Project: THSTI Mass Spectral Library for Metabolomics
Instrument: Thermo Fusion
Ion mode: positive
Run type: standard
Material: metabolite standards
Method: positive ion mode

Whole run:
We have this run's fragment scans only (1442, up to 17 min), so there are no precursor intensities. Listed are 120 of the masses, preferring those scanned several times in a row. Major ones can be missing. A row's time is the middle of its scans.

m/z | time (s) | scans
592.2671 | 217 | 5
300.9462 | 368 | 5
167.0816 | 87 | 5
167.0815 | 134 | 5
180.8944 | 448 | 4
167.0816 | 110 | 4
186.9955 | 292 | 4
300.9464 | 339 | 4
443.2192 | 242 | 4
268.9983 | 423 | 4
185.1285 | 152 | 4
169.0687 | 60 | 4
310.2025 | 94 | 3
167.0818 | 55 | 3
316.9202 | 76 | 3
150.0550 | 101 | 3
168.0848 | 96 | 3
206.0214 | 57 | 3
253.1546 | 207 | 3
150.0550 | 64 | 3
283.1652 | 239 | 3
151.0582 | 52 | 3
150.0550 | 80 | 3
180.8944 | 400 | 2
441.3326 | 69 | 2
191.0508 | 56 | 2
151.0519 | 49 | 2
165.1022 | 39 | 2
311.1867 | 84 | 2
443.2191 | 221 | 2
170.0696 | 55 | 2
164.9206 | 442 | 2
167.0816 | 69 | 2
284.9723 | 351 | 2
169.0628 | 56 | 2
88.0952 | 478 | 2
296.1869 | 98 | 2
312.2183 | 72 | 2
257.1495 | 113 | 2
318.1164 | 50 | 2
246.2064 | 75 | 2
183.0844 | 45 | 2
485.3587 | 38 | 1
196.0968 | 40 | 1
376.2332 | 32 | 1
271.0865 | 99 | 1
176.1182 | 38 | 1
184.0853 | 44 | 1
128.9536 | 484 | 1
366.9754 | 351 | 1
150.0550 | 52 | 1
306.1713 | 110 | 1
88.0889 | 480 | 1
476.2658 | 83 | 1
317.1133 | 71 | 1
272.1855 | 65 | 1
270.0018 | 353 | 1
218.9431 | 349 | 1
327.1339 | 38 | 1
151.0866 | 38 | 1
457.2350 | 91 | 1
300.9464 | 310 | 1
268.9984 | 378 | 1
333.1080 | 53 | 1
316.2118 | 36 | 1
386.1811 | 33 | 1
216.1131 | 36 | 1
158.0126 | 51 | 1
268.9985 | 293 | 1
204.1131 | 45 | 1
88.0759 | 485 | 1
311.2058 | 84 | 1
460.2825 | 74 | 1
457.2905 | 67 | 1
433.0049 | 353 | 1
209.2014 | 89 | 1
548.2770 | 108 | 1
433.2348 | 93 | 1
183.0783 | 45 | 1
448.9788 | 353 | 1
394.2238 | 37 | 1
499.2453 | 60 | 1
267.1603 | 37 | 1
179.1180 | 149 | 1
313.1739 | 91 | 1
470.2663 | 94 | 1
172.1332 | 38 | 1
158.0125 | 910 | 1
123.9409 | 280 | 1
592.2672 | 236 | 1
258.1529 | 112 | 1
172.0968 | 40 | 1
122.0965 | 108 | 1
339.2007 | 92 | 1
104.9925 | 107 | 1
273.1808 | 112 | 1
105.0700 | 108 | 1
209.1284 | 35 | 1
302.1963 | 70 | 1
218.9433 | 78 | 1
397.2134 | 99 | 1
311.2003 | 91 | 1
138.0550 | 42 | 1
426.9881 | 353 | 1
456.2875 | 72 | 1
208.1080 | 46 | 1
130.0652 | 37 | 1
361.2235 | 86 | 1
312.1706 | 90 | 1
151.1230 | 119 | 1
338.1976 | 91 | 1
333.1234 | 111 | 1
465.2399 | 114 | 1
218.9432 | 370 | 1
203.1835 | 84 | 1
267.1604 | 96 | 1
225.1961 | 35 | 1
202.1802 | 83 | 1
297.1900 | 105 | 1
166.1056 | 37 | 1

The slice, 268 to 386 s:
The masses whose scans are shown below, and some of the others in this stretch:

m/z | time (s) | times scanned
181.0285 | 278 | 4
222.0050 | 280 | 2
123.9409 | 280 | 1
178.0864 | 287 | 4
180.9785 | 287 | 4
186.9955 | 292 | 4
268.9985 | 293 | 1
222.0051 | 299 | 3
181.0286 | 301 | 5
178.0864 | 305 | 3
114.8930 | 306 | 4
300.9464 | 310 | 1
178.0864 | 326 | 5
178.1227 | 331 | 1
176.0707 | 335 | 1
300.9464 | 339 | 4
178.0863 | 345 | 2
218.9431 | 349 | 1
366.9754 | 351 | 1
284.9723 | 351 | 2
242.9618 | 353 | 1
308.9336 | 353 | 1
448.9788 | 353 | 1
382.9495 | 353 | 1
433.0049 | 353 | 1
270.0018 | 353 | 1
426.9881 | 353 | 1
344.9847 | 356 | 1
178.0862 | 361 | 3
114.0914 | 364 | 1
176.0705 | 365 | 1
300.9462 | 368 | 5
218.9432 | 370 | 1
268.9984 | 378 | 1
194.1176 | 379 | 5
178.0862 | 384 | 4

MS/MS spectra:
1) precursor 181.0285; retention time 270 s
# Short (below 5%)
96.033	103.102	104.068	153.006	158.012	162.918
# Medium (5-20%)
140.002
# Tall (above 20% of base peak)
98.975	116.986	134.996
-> Probably not a sample metabolite as such: calcium adduct ion, CaC6H9N2O2+.

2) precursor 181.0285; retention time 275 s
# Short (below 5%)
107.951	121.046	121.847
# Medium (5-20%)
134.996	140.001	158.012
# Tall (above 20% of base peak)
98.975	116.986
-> Probably not a sample metabolite as such: calcium adduct ion, CaC6H9N2O2+.

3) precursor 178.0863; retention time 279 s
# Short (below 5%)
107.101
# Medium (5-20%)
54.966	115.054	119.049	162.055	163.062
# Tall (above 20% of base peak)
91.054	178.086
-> Composition C10H12NO2+; not identified further.
Peak formulas, by exact mass:
91.054 C7H7+ (C3H5NO2 lost)
115.054 C9H7+ (CH5NO2 lost)
119.049 C8H7O+ (C2H5NO lost)
162.055 C9H8NO2+ (CH4 lost)
163.062 C9H9NO2+•
178.086 C10H12NO2+ (precursor)

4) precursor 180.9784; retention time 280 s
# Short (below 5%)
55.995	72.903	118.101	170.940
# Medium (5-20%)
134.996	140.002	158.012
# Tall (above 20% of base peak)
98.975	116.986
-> Likely inorganic or metal-containing ion.

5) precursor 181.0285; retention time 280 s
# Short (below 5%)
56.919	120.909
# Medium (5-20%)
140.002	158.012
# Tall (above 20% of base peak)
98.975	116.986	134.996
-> Probably not a sample metabolite as such: calcium adduct ion, CaC6H9N2O2+.

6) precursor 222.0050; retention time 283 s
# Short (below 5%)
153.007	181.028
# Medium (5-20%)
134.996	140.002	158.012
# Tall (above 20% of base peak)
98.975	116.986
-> Probably not a sample metabolite as such: calcium adduct ion, CaC6H9NO4Na+.

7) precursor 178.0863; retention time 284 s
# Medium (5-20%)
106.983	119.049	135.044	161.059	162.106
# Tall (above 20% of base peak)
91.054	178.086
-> Composition C10H12NO2+; not identified further.
Peak formulas, by exact mass:
91.054 C7H7+ (C3H5NO2 lost)
119.049 C8H7O+ (C2H5NO lost)
135.044 C8H7O2+ (C2H5N lost)
161.059 C10H9O2+ (NH3 lost)
178.086 C10H12NO2+ (precursor)

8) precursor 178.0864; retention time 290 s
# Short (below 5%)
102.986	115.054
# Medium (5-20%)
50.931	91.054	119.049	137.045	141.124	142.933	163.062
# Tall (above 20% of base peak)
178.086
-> Ion C10H12NO2+, likely [M+H]+ of C10H11NO2; structure open.

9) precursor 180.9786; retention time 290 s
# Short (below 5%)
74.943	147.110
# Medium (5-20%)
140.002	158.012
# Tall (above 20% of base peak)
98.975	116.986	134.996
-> Likely inorganic or metal-containing ion.

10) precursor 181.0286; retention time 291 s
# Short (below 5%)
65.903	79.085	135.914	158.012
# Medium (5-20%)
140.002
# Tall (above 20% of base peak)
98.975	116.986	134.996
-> Probably not a sample metabolite as such: calcium adduct ion, CaC6H9N2O2+.

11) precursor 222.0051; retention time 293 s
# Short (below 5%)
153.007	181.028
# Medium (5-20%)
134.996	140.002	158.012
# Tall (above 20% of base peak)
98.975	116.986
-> Probably not a sample metabolite as such: calcium adduct ion, CaC6H9NO4Na+.

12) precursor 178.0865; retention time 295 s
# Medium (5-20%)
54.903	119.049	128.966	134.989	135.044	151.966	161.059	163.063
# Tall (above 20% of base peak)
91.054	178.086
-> Composition C10H12NO2+; not identified further.
Peak formulas, by exact mass:
91.054 C7H7+ (C3H5NO2 lost)
119.049 C8H7O+ (C2H5NO lost)
135.044 C8H7O2+ (C2H5N lost)
161.059 C10H9O2+ (NH3 lost)
163.063 C9H9NO2+•
178.086 C10H12NO2+ (precursor)

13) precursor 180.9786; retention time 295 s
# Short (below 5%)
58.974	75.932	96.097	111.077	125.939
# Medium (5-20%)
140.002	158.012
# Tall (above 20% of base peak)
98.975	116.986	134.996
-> Likely inorganic or metal-containing ion.

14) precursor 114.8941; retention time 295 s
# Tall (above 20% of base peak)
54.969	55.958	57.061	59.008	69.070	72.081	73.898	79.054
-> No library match. Formula: undetermined.

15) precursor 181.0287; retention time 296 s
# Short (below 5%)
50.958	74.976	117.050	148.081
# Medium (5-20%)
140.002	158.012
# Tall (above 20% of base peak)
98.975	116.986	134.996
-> Probably not a sample metabolite as such: calcium adduct ion, CaC6H9N2O2+.

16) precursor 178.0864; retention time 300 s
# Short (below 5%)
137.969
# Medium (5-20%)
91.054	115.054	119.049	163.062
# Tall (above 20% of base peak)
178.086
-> Composition C10H12NO2+; not identified further.
Peak formulas, by exact mass:
91.054 C7H7+ (C3H5NO2 lost)
115.054 C9H7+ (CH5NO2 lost)
119.049 C8H7O+ (C2H5NO lost)
163.062 C9H9NO2+•
178.086 C10H12NO2+ (precursor)
Candidates, with the chance of each:
N-Acetyldopamine, CC(=O)NCCc1ccc(O)c(O)c1 as [M+H-H2O]+: 26%
Cc1ccccc1C(=O)CC(N)=O as [M+H]+: 11%
none of these: 63%

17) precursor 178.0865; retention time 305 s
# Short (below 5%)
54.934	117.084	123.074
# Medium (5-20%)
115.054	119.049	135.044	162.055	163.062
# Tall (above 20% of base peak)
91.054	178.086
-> Composition C10H12NO2+; not identified further.
Peak formulas, by exact mass:
91.054 C7H7+ (C3H5NO2 lost)
115.054 C9H7+ (CH5NO2 lost)
119.049 C8H7O+ (C2H5NO lost)
135.044 C8H7O2+ (C2H5N lost)
162.055 C9H8NO2+ (CH4 lost)
163.062 C9H9NO2+•
178.086 C10H12NO2+ (precursor)

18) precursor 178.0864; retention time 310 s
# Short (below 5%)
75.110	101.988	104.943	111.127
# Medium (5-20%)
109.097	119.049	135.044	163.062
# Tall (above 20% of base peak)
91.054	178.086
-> Composition C10H12NO2+; not identified further.
Peak formulas, by exact mass:
91.054 C7H7+ (C3H5NO2 lost)
119.049 C8H7O+ (C2H5NO lost)
135.044 C8H7O2+ (C2H5N lost)
163.062 C9H9NO2+•
178.086 C10H12NO2+ (precursor)

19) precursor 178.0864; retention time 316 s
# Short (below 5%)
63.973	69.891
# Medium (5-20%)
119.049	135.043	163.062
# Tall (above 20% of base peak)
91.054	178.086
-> Composition C10H12NO2+; not identified further.
Peak formulas, by exact mass:
91.054 C7H7+ (C3H5NO2 lost)
119.049 C8H7O+ (C2H5NO lost)
135.043 C8H7O2+ (C2H5N lost)
163.062 C9H9NO2+•
178.086 C10H12NO2+ (precursor)

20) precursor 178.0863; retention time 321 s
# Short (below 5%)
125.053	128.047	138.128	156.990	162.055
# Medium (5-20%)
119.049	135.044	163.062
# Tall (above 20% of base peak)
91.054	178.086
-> Composition C10H12NO2+; not identified further.
Peak formulas, by exact mass:
91.054 C7H7+ (C3H5NO2 lost)
119.049 C8H7O+ (C2H5NO lost)
135.044 C8H7O2+ (C2H5N lost)
162.055 C9H8NO2+ (CH4 lost)
163.062 C9H9NO2+•
178.086 C10H12NO2+ (precursor)

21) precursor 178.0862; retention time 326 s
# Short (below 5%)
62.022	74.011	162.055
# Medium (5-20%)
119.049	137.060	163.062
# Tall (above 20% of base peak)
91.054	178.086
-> Composition C10H12NO2+; not identified further.
Peak formulas, by exact mass:
91.054 C7H7+ (C3H5NO2 lost)
119.049 C8H7O+ (C2H5NO lost)
137.060 C8H9O2+ (C2H3N lost)
162.055 C9H8NO2+ (CH4 lost)
163.062 C9H9NO2+•
178.086 C10H12NO2+ (precursor)

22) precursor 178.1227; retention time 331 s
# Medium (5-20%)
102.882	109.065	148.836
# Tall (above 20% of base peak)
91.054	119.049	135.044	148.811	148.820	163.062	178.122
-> Composition C11H16NO+; not identified further.
Peak formulas, by exact mass:
91.054 C7H7+ (C4H9NO lost)
109.065 C7H9O+ (C4H7N lost)
119.049 C8H7O+ (C3H9N lost)
178.122 C11H16NO+ (precursor)

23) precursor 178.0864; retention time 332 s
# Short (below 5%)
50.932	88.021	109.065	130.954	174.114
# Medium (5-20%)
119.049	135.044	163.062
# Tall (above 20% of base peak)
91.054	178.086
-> Composition C10H12NO2+; not identified further.
Peak formulas, by exact mass:
91.054 C7H7+ (C3H5NO2 lost)
109.065 C7H9O+ (C3H3NO lost)
119.049 C8H7O+ (C2H5NO lost)
135.044 C8H7O2+ (C2H5N lost)
163.062 C9H9NO2+•
178.086 C10H12NO2+ (precursor)

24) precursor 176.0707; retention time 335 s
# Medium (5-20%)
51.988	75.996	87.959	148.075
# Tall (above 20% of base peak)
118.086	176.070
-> Best ion formula, uncertain: C10H10NO2+.

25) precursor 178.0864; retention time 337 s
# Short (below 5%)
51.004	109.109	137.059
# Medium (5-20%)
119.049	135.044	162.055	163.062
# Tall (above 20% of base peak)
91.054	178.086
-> Composition C10H12NO2+; not identified further.
Peak formulas, by exact mass:
91.054 C7H7+ (C3H5NO2 lost)
119.049 C8H7O+ (C2H5NO lost)
135.044 C8H7O2+ (C2H5N lost)
137.059 C8H9O2+ (C2H3N lost)
162.055 C9H8NO2+ (CH4 lost)
163.062 C9H9NO2+•
178.086 C10H12NO2+ (precursor)

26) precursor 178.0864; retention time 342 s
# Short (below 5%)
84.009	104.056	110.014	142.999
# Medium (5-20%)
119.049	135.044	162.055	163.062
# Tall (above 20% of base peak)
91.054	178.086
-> Composition C10H12NO2+; not identified further.
Peak formulas, by exact mass:
91.054 C7H7+ (C3H5NO2 lost)
119.049 C8H7O+ (C2H5NO lost)
135.044 C8H7O2+ (C2H5N lost)
162.055 C9H8NO2+ (CH4 lost)
163.062 C9H9NO2+•
178.086 C10H12NO2+ (precursor)

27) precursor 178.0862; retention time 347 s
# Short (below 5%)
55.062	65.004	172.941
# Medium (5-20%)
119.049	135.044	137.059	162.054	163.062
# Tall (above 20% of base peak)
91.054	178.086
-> Composition C10H12NO2+; not identified further.
Peak formulas, by exact mass:
91.054 C7H7+ (C3H5NO2 lost)
119.049 C8H7O+ (C2H5NO lost)
135.044 C8H7O2+ (C2H5N lost)
137.059 C8H9O2+ (C2H3N lost)
162.054 C9H8NO2+ (CH4 lost)
163.062 C9H9NO2+•
178.086 C10H12NO2+ (precursor)

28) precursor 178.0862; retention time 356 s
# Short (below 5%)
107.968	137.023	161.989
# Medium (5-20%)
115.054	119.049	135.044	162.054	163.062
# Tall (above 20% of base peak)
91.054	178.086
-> Composition C10H12NO2+; not identified further.
Peak formulas, by exact mass:
91.054 C7H7+ (C3H5NO2 lost)
115.054 C9H7+ (CH5NO2 lost)
119.049 C8H7O+ (C2H5NO lost)
135.044 C8H7O2+ (C2H5N lost)
162.054 C9H8NO2+ (CH4 lost)
163.062 C9H9NO2+•
178.086 C10H12NO2+ (precursor)

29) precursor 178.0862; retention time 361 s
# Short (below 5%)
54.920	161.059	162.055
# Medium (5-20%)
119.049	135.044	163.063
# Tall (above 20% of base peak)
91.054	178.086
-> Composition C10H12NO2+; not identified further.
Peak formulas, by exact mass:
91.054 C7H7+ (C3H5NO2 lost)
119.049 C8H7O+ (C2H5NO lost)
135.044 C8H7O2+ (C2H5N lost)
162.055 C9H8NO2+ (CH4 lost)
163.063 C9H9NO2+•
178.086 C10H12NO2+ (precursor)

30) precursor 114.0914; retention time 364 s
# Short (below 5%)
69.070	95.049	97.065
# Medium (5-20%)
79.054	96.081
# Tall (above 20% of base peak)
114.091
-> Composition C6H12NO+; not identified further.
Peak formulas, by exact mass:
69.070 C5H9+ (CH3NO lost)
79.054 C6H7+ (H2O + NH3 lost)
96.081 C6H10N+ (H2O lost)
97.065 C6H9O+ (NH3 lost)
114.091 C6H12NO+ (precursor)

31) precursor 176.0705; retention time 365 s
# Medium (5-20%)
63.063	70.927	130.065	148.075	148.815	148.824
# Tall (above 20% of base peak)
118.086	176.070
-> Best ion formula, uncertain: C10H10NO2+.

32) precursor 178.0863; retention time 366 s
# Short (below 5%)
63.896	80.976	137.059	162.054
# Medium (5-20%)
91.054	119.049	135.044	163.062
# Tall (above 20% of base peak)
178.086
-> Composition C10H12NO2+; not identified further.
Peak formulas, by exact mass:
91.054 C7H7+ (C3H5NO2 lost)
119.049 C8H7O+ (C2H5NO lost)
135.044 C8H7O2+ (C2H5N lost)
137.059 C8H9O2+ (C2H3N lost)
162.054 C9H8NO2+ (CH4 lost)
163.062 C9H9NO2+•
178.086 C10H12NO2+ (precursor)

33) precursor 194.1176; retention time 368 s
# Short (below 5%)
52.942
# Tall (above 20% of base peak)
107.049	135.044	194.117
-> Composition C11H16NO2+; not identified further.
Peak formulas, by exact mass:
107.049 C7H7O+ (C4H9NO lost)
135.044 C8H7O2+ (C3H9N lost)
194.117 C11H16NO2+ (precursor)

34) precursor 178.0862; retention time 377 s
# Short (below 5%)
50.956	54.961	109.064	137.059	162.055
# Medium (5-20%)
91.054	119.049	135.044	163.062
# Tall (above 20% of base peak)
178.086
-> Composition C10H12NO2+; not identified further.
Peak formulas, by exact mass:
91.054 C7H7+ (C3H5NO2 lost)
109.064 C7H9O+ (C3H3NO lost)
119.049 C8H7O+ (C2H5NO lost)
135.044 C8H7O2+ (C2H5N lost)
137.059 C8H9O2+ (C2H3N lost)
162.055 C9H8NO2+ (CH4 lost)
163.062 C9H9NO2+•
178.086 C10H12NO2+ (precursor)

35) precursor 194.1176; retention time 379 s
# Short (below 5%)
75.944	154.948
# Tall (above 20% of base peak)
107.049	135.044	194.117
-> Composition C11H16NO2+; not identified further.
Peak formulas, by exact mass:
107.049 C7H7O+ (C4H9NO lost)
135.044 C8H7O2+ (C3H9N lost)
194.117 C11H16NO2+ (precursor)

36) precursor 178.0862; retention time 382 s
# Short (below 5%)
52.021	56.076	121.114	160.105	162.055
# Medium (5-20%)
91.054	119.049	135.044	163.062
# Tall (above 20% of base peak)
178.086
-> Composition C10H12NO2+; not identified further.
Peak formulas, by exact mass:
91.054 C7H7+ (C3H5NO2 lost)
119.049 C8H7O+ (C2H5NO lost)
135.044 C8H7O2+ (C2H5N lost)
162.055 C9H8NO2+ (CH4 lost)
163.062 C9H9NO2+•
178.086 C10H12NO2+ (precursor)

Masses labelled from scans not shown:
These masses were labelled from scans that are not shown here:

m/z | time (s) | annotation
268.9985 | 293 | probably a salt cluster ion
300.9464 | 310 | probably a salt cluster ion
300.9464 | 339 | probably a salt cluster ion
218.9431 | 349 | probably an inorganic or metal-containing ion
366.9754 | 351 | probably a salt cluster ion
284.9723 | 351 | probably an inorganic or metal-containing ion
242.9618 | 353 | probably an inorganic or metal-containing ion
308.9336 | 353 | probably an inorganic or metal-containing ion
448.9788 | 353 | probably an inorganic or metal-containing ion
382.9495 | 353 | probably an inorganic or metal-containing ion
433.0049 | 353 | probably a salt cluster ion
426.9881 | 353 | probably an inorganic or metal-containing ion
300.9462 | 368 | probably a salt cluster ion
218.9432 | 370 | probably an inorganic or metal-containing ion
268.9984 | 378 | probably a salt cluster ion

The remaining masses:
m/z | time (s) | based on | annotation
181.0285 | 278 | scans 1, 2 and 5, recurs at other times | probably a calcium adduct ion (perhaps background, or a peak's tail)
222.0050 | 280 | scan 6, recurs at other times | probably a calcium adduct ion (perhaps background, or a peak's tail)
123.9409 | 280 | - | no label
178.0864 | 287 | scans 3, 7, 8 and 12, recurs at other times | probably C10H11NO2 [M+H]+ (perhaps background, or a peak's tail)
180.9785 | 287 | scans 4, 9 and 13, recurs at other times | probably an inorganic or metal-containing ion (perhaps background, or a peak's tail)
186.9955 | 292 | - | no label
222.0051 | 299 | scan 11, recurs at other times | probably a calcium adduct ion (perhaps background, or a peak's tail)
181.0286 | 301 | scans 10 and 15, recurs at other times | probably a calcium adduct ion (perhaps background, or a peak's tail)
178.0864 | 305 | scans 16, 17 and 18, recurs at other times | C10H12NO2+ (perhaps background, or a peak's tail)
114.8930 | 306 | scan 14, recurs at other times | no label (perhaps background, or a peak's tail)
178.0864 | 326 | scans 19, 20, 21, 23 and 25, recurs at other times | C10H12NO2+ (perhaps background, or a peak's tail)
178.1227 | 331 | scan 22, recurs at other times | C11H16NO+ (perhaps background, or a peak's tail)
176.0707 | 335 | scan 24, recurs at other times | tentatively C10H10NO2+ (perhaps background, or a peak's tail)
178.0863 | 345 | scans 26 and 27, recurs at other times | C10H12NO2+ (perhaps background, or a peak's tail)
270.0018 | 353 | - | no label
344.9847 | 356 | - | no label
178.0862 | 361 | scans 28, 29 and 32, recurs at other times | C10H12NO2+ (perhaps background, or a peak's tail)
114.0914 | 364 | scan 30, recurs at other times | C6H12NO+ (perhaps background, or a peak's tail)
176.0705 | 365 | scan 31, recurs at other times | tentatively C10H10NO2+ (perhaps background, or a peak's tail)
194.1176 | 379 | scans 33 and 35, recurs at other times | C11H16NO2+ (perhaps background, or a peak's tail)
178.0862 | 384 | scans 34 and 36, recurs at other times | C10H12NO2+ (perhaps background, or a peak's tail)